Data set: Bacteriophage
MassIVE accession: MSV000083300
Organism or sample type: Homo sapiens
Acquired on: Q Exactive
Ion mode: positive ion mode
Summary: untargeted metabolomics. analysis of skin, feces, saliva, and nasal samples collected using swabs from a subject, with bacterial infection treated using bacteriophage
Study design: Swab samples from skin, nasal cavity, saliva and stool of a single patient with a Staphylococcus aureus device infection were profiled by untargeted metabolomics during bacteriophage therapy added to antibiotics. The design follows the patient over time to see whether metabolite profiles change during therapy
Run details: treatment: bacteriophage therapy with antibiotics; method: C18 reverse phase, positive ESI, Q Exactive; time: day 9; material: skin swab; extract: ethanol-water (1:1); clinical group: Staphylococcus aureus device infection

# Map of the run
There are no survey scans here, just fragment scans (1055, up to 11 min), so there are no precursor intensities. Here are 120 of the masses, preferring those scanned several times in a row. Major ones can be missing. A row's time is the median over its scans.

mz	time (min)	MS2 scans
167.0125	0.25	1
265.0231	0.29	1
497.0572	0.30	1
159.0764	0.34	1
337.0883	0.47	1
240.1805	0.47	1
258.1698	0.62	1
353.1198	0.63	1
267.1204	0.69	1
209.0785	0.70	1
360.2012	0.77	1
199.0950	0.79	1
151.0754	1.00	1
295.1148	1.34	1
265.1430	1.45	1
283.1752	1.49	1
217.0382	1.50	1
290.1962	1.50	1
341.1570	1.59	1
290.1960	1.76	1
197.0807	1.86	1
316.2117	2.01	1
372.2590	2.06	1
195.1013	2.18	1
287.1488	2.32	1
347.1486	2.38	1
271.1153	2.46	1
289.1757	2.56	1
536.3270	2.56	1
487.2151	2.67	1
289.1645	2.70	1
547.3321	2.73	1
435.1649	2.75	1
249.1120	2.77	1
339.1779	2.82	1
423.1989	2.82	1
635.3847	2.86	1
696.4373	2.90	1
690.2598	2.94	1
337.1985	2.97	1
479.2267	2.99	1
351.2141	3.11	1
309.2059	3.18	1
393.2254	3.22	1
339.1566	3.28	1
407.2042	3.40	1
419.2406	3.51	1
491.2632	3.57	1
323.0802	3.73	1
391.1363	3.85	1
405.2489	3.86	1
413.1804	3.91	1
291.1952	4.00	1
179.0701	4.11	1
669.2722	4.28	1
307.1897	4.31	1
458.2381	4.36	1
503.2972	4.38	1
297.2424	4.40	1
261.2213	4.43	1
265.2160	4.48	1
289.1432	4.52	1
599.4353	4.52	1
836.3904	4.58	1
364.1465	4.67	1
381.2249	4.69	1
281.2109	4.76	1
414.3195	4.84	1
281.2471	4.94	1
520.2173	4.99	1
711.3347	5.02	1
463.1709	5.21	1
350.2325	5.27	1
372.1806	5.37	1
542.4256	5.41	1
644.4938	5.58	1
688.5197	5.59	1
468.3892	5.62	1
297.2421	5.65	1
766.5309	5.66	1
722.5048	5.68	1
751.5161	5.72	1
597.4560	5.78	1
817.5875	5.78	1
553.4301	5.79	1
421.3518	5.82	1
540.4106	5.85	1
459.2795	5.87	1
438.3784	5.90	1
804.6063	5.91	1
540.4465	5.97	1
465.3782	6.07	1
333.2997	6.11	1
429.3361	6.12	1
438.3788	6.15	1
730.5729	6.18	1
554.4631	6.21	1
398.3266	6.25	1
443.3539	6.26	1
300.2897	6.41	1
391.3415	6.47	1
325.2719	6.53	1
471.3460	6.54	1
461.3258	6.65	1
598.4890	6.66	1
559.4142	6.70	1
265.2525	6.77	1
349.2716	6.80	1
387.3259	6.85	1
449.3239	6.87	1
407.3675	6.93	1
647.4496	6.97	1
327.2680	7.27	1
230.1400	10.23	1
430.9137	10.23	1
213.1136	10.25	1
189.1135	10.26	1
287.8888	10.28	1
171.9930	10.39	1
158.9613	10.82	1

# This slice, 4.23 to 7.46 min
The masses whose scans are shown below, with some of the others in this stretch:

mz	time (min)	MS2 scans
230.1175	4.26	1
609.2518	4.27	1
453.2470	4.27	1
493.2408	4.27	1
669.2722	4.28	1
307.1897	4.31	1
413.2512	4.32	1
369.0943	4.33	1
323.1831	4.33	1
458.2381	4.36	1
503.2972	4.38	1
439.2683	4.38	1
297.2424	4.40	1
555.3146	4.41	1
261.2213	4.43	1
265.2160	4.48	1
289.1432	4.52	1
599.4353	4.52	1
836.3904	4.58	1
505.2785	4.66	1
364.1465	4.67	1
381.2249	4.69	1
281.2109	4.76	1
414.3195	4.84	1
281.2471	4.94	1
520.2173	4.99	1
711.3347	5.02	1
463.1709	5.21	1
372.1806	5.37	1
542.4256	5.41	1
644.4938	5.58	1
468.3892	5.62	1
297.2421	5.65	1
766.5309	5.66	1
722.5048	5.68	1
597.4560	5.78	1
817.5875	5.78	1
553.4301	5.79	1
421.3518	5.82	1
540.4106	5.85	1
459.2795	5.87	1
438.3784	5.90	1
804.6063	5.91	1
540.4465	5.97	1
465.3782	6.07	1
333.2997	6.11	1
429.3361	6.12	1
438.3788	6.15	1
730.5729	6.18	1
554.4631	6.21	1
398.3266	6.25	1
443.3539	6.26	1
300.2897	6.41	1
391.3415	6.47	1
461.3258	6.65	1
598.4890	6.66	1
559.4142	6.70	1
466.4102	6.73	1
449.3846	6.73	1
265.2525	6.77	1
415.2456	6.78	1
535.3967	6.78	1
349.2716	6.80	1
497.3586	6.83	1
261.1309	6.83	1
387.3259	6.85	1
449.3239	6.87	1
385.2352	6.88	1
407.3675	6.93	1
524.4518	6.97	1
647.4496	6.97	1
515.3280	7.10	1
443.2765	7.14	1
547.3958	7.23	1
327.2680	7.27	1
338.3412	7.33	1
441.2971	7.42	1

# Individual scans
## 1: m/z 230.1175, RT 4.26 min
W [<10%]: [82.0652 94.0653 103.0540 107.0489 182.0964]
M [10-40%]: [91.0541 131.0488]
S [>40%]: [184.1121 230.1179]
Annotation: [M+H]+ of C14H15NO2; best candidate, uncertain: 2-(2-methylpyrrol-1-yl)-3-phenylpropanoic acid, Cc1cccn1C(Cc1ccccc1)C(=O)O. Class: Phenylpropanoic acids.
Fragment ions:
82.0652 C5H8N+ (loss of C9H8O2)
91.0541 C7H7+ (loss of C7H9NO2)
94.0653 C6H8N+ (loss of C8H8O2)
103.0540 C8H7+ (loss of C6H9NO2)
107.0489 C7H7O+ (loss of C7H9NO)
131.0488 C9H7O+ (loss of C5H9NO)
182.0964 C13H12N+ (loss of CH4O2)
184.1121 C13H14N+ (loss of CH2O2)
230.1179 C14H16NO2+ (precursor)
Candidates for C14H15NO2 [M+H]+, with the chance of each:
54% 2-(2-methylpyrrol-1-yl)-3-phenylpropanoic acid, Cc1cccn1C(Cc1ccccc1)C(=O)O
3% Cc1ccn(C(Cc2ccccc2)C(=O)O)c1 (in silico)
43% not listed

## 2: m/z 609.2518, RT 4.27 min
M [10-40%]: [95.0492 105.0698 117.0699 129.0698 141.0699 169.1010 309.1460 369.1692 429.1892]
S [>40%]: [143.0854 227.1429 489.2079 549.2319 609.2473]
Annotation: Precursor loses C2H4O2 to 549.2319, C6H12O6 to 429.1892. Low-mass fragments fit 169.1010 C13H13+, 143.0854 C11H11+, 141.0699 C11H9+, 129.0698 C10H9+, 117.0699 C9H9+, 105.0698 C8H9+, 95.0492 C6H7O+. Tentative formulas, best first: C28H42NaO13+, score 0.15. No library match.

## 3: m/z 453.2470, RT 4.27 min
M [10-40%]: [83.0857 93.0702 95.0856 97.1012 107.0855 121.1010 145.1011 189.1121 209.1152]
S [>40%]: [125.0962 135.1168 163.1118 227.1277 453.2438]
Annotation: The ion at 227.1277 would be the monomer if this is a proton-bound dimer. Low-mass fragments fit 163.1118 C11H15O+, 145.1011 C11H13+, 135.1168 C10H15+, 125.0962 C8H13O+, 121.1010 C9H13+, 107.0855 C8H11+, 97.1012 C7H13+, 95.0856 C7H11+, 93.0702 C7H9+, 83.0857 C6H11+. Tentative formulas, best first: C24H37O8+, score 0.30. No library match.

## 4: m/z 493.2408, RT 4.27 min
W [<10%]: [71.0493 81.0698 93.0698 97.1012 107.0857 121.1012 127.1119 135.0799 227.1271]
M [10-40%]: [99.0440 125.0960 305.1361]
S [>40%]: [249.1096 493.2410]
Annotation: Ion C24H38NaO9+, likely [M+Na]+ of C24H38O9; structure open.
Fragment ions:
71.0493 C4H7O+
81.0698 C6H9+
93.0698 C7H9+
97.1012 C7H13+
99.0440 C5H7O2+
107.0857 C8H11+
121.1012 C9H13+
125.0960 C8H13O+
127.1119 C8H15O+
135.0799 C9H11O+
227.1271 C12H19O4+
249.1096 C12H18NaO4+
305.1361 C15H22NaO5+ (loss of C9H16O4)
493.2410 C24H38NaO9+ (precursor)

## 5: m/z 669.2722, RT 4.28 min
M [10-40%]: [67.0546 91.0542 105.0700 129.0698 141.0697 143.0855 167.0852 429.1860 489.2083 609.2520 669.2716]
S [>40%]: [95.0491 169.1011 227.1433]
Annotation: Ion C30H46NaO15+, likely [M+Na]+ of C30H46O15; structure open. This ion alone may not settle the call.
Fragment ions:
67.0546 C5H7+
91.0542 C7H7+
95.0491 C6H7O+
105.0700 C8H9+
129.0698 C10H9+
141.0697 C11H9+
143.0855 C11H11+
167.0852 C13H11+
169.1011 C13H13+
227.1433 C16H19O+
489.2083 C24H34NaO9+ (loss of C6H12O6)
609.2520 C28H42NaO13+ (loss of C2H4O2)
669.2716 C30H46NaO15+ (precursor)

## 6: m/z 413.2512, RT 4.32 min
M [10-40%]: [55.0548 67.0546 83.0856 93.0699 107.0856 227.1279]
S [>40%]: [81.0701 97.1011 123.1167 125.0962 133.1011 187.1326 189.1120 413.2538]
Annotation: Best ion formula, uncertain: C22H37O7+.
Fragment ions:
55.0548 C4H7+
67.0546 C5H7+
81.0701 C6H9+
83.0856 C6H11+
93.0699 C7H9+
97.1011 C7H13+
107.0856 C8H11+
123.1167 C9H15+
125.0962 C8H13O+
133.1011 C10H13+
187.1326 C10H19O3+
189.1120 C9H17O4+
227.1279 C12H19O4+ (loss of C10H18O3)
413.2538 C22H37O7+ (precursor)

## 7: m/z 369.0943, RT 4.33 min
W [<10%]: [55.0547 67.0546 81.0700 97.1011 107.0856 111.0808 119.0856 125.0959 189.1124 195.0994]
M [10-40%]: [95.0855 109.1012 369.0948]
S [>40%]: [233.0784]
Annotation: Best ion formula, uncertain: C18H18NaO7+.
Fragment ions:
55.0547 C4H7+
67.0546 C5H7+
81.0700 C6H9+
95.0855 C7H11+
97.1011 C7H13+
107.0856 C8H11+
109.1012 C8H13+
111.0808 C7H11O+
119.0856 C9H11+
125.0959 C8H13O+
233.0784 C11H14NaO4+ (loss of C7H4O3)
369.0948 C18H18NaO7+ (precursor)

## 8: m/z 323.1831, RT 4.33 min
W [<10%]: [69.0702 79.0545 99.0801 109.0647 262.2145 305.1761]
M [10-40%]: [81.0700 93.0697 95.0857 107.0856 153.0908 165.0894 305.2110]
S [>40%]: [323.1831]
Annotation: Low-mass fragments fit 109.0647 C7H9O+, 107.0856 C8H11+, 99.0801 C6H11O+, 95.0857 C7H11+, 93.0697 C7H9+, 81.0700 C6H9+, 79.0545 C6H7+, 69.0702 C5H9+. No formula scored well. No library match.

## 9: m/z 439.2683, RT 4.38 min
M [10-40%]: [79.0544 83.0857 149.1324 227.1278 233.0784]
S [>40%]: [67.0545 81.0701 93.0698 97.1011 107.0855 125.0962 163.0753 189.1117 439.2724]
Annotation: Tentative formulas, best first: C24H39O7+, score 0.81. If C24H39O7+: assigned product ions: 227.1278 C12H19O4+, 189.1117 C9H17O4+, 163.0753 C10H11O2+, 149.1324 C11H17+, 125.0962 C8H13O+, 107.0855 C8H11+, 97.1011 C7H13+, 93.0698 C7H9+, 83.0857 C6H11+, 81.0701 C6H9+, 79.0544 C6H7+, 67.0545 C5H7+. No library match.

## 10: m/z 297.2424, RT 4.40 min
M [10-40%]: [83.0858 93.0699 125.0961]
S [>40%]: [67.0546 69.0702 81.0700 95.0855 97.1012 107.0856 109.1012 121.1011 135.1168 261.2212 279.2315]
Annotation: A weak lead: FA 18:1;O2, C18H34O4, [M+H-H2O]+.
Fragment ions:
67.0546 C5H7+
69.0702 C5H9+
81.0700 C6H9+
83.0858 C6H11+
93.0699 C7H9+
95.0855 C7H11+
97.1012 C7H13+
107.0856 C8H11+ (loss of C10H22O3)
109.1012 C8H13+ (loss of C10H20O3)
121.1011 C9H13+ (loss of C9H20O3)
125.0961 C8H13O+ (loss of C10H20O2)
135.1168 C10H15+ (loss of C8H18O3)
261.2212 C18H29O+ (loss of 2 H2O)
279.2315 C18H31O2+ (loss of H2O)

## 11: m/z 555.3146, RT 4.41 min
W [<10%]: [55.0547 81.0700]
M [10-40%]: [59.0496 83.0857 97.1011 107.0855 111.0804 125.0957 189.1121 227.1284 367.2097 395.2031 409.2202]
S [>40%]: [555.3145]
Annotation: Best ion formula, uncertain: C27H48NaO10+.
Fragment ions:
55.0547 C4H7+
59.0496 C3H7O+
81.0700 C6H9+
83.0857 C6H11+
97.1011 C7H13+
107.0855 C8H11+
111.0804 C7H11O+
125.0957 C8H13O+
189.1121 C9H17O4+
227.1284 C12H19O4+
367.2097 C18H32NaO6+ (loss of C9H16O4)
395.2031 C19H32NaO7+ (loss of C8H16O3)
409.2202 C20H34NaO7+ (loss of C7H14O3)
555.3145 C27H48NaO10+ (precursor)

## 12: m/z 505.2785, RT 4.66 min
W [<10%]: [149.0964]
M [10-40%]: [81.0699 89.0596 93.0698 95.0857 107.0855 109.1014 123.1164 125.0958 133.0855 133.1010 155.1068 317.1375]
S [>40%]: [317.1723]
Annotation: Ion C26H42NaO8+, likely [M+Na]+ of C26H42O8; structure open.
Fragment ions:
81.0699 C6H9+
89.0596 C4H9O2+
93.0698 C7H9+
95.0857 C7H11+
107.0855 C8H11+
109.1014 C8H13+
123.1164 C9H15+
125.0958 C8H13O+
133.0855 C6H13O3+
133.1010 C10H13+
149.0964 C10H13O+
155.1068 C9H15O2+
317.1723 C17H26NaO4+ (loss of C9H16O4)

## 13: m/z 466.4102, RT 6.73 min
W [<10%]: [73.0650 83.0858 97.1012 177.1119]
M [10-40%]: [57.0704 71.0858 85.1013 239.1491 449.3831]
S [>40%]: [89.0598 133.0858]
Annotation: [M+NH4]+ of C25H52O6; a weak lead is CCCCCCCCCCCCCCCOCCOCCOCCOCCOCCO or something close to it. Class: Organooxygen compounds.
Fragment ions:
57.0704 C4H9+
71.0858 C5H11+
73.0650 C4H9O+
83.0858 C6H11+
85.1013 C6H13+
97.1012 C7H13+
239.1491 C10H23O6+
449.3831 C25H53O6+ (loss of NH3)

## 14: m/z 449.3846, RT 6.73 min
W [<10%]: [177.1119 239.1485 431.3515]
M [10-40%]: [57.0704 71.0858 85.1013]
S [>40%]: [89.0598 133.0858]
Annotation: Elutes with scan 13, and together they fit one molecule, C25H52O6, as [M+NH4]+ there and [M+H]+ here. [M+H]+ of C25H52O6; a weak lead is CCCCCCCCCCCCCCCOCCOCCOCCOCCOCCO or something close to it. Class: Organooxygen compounds.
Fragment ions:
57.0704 C4H9+
71.0858 C5H11+
85.1013 C6H13+
239.1485 C10H23O6+

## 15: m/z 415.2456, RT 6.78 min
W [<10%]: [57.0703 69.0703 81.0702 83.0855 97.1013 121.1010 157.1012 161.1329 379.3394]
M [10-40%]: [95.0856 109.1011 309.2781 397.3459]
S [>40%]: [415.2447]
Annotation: Best ion formula, uncertain: C23H36NaO5+.
Fragment ions:
57.0703 C4H9+
69.0703 C5H9+
81.0702 C6H9+
83.0855 C6H11+
95.0856 C7H11+
97.1013 C7H13+
109.1011 C8H13+
121.1010 C9H13+
157.1012 C12H13+
161.1329 C12H17+
415.2447 C23H36NaO5+ (precursor)

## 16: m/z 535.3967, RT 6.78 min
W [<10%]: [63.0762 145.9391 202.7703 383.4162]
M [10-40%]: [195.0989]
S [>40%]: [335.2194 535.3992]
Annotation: Best ion formula, uncertain: C30H56NaO6+.
Fragment ions:
195.0989 C9H16NaO3+
335.2194 C18H32NaO4+
535.3992 C30H56NaO6+ (precursor)

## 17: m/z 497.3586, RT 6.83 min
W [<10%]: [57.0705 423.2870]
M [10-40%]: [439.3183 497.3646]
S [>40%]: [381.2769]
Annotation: Low-mass fragments fit 57.0705 C4H9+. Tentative formulas, best first: C25H54O7P+, score 0.16. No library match.

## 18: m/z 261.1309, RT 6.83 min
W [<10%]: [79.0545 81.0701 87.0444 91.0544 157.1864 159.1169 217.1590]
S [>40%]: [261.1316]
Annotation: Best ion formula, uncertain: C10H22NaO6+. This ion alone may not settle the call.

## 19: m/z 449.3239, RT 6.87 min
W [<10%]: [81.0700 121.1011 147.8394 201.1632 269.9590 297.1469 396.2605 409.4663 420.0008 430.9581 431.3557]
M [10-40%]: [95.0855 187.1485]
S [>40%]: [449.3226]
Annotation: Low-mass fragments fit 121.1011 C9H13+, 95.0855 C7H11+, 81.0700 C6H9+. No formula scored well. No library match.

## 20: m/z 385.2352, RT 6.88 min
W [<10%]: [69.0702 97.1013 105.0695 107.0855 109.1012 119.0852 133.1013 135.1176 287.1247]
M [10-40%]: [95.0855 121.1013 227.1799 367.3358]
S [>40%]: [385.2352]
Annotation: Ion C22H34NaO4+, likely [M+Na]+ of C22H34O4; structure open.
Fragment ions:
69.0702 C5H9+
95.0855 C7H11+
97.1013 C7H13+
105.0695 C8H9+
107.0855 C8H11+
109.1012 C8H13+
119.0852 C9H11+
121.1013 C9H13+
133.1013 C10H13+
135.1176 C10H15+
227.1799 C17H23+ (loss of C5H11NaO4)
287.1247 C15H20NaO4+ (loss of C7H14)
385.2352 C22H34NaO4+ (precursor)
Candidates for C22H34O4 [M+Na]+, with the chance of each:
10% Diheptyl phthalate, CCCCCCCOC(=O)c1ccccc1C(=O)OCCCCCCC
7% diheptyl benzene-1,4-dicarboxylate, CCCCCCCOC(=O)c1ccc(C(=O)OCCCCCCC)cc1
4% Diisoheptyl phthalate, CC(C)CCCCOC(=O)c1ccccc1C(=O)OCCCCC(C)C
79% not listed

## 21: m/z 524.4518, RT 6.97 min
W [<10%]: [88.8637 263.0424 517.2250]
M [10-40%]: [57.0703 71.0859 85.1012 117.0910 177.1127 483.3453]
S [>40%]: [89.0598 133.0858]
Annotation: [M+NH4]+ of C28H58O7; a weak lead is CCCCCCCCCCCCCCCCOCCOCCOCCOCCOCCOCCO or something close to it. Class: Organooxygen compounds.
Fragment ions:
57.0703 C4H9+
71.0859 C5H11+
85.1012 C6H13+
117.0910 C6H13O2+

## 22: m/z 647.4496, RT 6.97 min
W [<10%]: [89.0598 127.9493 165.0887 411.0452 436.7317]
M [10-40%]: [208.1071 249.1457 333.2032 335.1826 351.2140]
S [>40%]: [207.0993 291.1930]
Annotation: Low-mass fragments fit 89.0598 C4H9O2+. Tentative formulas, best first: C36H64NaO8+, score 0.45. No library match.

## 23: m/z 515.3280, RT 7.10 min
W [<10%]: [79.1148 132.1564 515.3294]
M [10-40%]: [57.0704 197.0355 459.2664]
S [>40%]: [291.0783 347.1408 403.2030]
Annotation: Ion C31H48O4P+, likely [M+H]+ of C31H47O4P; structure open.
Fragment ions:
57.0704 C4H9+
197.0355 C9H10O3P+
291.0783 C15H16O4P+
347.1408 C19H24O4P+ (loss of C12H24)
403.2030 C23H32O4P+ (loss of C8H16)
459.2664 C27H40O4P+ (loss of C4H8)
515.3294 C31H48O4P+ (precursor)

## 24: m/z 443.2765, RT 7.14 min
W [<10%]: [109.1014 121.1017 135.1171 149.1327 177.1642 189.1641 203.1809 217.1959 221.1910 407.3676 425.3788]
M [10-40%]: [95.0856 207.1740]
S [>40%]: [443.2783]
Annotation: Best ion formula, uncertain: C25H40NaO5+.
Fragment ions:
95.0856 C7H11+
109.1014 C8H13+
121.1017 C9H13+
135.1171 C10H15+
149.1327 C11H17+
177.1642 C13H21+
189.1641 C14H21+
207.1740 C14H23O+
217.1959 C16H25+
221.1910 C15H25O+
443.2783 C25H40NaO5+ (precursor)

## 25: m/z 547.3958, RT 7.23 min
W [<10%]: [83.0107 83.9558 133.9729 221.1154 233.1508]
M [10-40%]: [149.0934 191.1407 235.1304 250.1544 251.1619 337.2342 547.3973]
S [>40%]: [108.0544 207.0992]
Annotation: Best ion formula, uncertain: C31H56NaO6+. This ion alone may not settle the call.
Fragment ions:
83.0107 C2H4NaO2+
149.0934 C8H14NaO+
191.1407 C11H20NaO+
207.0992 C10H16NaO3+
221.1154 C11H18NaO3+
233.1508 C13H22NaO2+
235.1304 C12H20NaO3+
251.1619 C13H24NaO3+
337.2342 C18H34NaO4+
547.3973 C31H56NaO6+ (precursor)

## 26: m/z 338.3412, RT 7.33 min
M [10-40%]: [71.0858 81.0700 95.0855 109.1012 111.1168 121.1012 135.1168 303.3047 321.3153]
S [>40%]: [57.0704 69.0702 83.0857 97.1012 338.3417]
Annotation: Ion C22H44NO+, likely [M+H]+ of C22H43NO; structure open. Class: Fatty Acyls.
Fragment ions:
57.0704 C4H9+
69.0702 C5H9+
71.0858 C5H11+
81.0700 C6H9+
83.0857 C6H11+
95.0855 C7H11+
97.1012 C7H13+
109.1012 C8H13+
111.1168 C8H15+
121.1012 C9H13+
135.1168 C10H15+
303.3047 C22H39+ (loss of H2O + NH3)
321.3153 C22H41O+ (loss of NH3)
338.3417 C22H44NO+ (precursor)

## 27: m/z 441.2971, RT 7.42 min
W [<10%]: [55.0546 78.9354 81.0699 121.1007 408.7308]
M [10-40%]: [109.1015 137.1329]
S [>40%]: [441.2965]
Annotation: Best ion formula, uncertain: C26H42NaO4+. A better scan would help confirm this.
Fragment ions:
55.0546 C4H7+
81.0699 C6H9+
109.1015 C8H13+
121.1007 C9H13+
137.1329 C10H17+
441.2965 C26H42NaO4+ (precursor)
Candidates for C26H42O4 [M+Na]+, with the chance of each:
21% Maxacalcitol, C=C1C(=CC=C2CCCC3(C)C2CCC3C(C)OCCC(C)(C)O)CC(O)CC1O
79% not listed

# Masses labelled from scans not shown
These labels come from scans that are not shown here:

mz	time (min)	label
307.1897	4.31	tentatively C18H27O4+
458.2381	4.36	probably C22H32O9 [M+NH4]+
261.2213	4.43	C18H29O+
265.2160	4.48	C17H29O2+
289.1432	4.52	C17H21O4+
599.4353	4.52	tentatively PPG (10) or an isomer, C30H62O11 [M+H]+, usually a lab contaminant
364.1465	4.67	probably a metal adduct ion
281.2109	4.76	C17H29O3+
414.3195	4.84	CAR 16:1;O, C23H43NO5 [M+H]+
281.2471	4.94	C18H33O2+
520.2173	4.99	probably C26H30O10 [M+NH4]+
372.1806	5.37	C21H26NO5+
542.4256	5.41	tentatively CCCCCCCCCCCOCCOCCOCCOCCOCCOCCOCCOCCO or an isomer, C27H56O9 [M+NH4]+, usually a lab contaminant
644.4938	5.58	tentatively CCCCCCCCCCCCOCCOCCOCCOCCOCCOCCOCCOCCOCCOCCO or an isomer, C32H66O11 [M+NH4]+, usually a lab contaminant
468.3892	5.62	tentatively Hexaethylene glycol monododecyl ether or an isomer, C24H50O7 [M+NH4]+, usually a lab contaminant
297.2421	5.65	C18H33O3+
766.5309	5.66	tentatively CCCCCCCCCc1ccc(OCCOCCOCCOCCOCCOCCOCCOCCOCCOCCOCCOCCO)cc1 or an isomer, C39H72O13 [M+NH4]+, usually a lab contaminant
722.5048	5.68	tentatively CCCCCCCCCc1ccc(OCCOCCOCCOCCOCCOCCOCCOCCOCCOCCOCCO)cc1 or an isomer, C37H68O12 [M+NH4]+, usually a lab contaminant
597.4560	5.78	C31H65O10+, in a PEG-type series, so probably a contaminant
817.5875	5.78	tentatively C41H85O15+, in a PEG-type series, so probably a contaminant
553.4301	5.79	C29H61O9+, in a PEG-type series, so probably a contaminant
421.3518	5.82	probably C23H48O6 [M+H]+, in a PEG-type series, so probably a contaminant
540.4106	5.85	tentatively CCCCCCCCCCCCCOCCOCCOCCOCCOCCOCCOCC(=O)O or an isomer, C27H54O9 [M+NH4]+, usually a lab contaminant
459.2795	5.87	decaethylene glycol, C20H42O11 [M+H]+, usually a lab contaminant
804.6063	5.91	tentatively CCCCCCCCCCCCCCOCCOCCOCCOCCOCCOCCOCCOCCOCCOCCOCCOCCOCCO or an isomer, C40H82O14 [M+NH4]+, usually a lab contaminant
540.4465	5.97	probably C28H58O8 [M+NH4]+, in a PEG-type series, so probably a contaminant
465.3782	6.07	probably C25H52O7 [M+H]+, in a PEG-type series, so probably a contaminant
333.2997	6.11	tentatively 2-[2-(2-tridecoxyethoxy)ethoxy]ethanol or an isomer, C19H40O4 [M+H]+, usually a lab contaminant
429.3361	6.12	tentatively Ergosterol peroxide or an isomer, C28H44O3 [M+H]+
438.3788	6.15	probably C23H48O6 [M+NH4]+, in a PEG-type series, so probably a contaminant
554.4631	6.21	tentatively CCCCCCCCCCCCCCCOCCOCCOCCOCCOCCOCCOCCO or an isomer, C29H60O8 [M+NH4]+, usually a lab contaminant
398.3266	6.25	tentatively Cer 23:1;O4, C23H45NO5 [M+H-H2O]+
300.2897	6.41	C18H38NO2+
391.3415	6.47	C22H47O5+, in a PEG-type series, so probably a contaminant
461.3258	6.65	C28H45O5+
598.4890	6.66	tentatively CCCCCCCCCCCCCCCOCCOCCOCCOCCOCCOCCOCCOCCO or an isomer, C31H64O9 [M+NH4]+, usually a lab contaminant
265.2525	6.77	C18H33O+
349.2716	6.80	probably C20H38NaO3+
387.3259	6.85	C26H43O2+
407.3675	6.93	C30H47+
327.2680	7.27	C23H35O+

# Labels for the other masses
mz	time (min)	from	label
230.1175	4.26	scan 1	tentatively 2-(2-methylpyrrol-1-yl)-3-phenylpropanoic acid, C14H15NO2 [M+H]+
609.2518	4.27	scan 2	unassigned
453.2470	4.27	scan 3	unassigned
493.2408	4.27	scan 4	probably C24H38O9 [M+Na]+
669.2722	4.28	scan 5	probably C30H46O15 [M+Na]+
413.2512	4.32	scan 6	tentatively C22H37O7+
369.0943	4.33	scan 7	tentatively C18H18NaO7+
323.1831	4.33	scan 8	unassigned
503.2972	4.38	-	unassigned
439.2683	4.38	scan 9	unassigned
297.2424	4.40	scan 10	tentatively FA 18:1;O2, C18H34O4 [M+H-H2O]+
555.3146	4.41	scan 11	tentatively C27H48NaO10+
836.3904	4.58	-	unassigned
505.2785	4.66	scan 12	probably C26H42O8 [M+Na]+
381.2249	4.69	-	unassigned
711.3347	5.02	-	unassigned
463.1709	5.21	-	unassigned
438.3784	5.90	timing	probably [M+NH4]+ of the molecule that gives 421.3518 (C23H48O6), in a PEG-type series, so probably a contaminant
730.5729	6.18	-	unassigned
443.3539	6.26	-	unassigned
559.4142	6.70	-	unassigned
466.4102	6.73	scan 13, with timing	probably [M+NH4]+ of the molecule that gives 449.3846 (tentatively CCCCCCCCCCCCCCCOCCOCCOCCOCCOCCO or an isomer), usually a lab contaminant
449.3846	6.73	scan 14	tentatively CCCCCCCCCCCCCCCOCCOCCOCCOCCOCCO or an isomer, C25H52O6 [M+H]+, usually a lab contaminant
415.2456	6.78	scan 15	tentatively C23H36NaO5+
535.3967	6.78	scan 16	tentatively C30H56NaO6+
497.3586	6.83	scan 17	unassigned
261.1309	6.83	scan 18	tentatively C10H22NaO6+
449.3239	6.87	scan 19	unassigned
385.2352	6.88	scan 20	probably C22H34O4 [M+Na]+
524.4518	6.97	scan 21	tentatively CCCCCCCCCCCCCCCCOCCOCCOCCOCCOCCOCCO or an isomer, C28H58O7 [M+NH4]+, usually a lab contaminant
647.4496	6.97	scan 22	unassigned
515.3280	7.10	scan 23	probably C31H47O4P [M+H]+
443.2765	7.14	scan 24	tentatively C25H40NaO5+
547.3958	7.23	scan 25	tentatively C31H56NaO6+
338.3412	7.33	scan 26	probably C22H43NO [M+H]+
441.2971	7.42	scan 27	tentatively C26H42NaO4+

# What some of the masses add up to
- At 5.82 min, 2 masses probably come from one molecule, C23H48O6, in a PEG-type series, so probably a contaminant: 421.3518 [M+H]+ and 438.3784 [M+NH4]+.
- At 6.73 min, 2 masses probably come from one molecule, tentatively CCCCCCCCCCCCCCCOCCOCCOCCOCCOCCO or an isomer (C25H52O6), usually a lab contaminant: 449.3846 [M+H]+ and 466.4102 [M+NH4]+.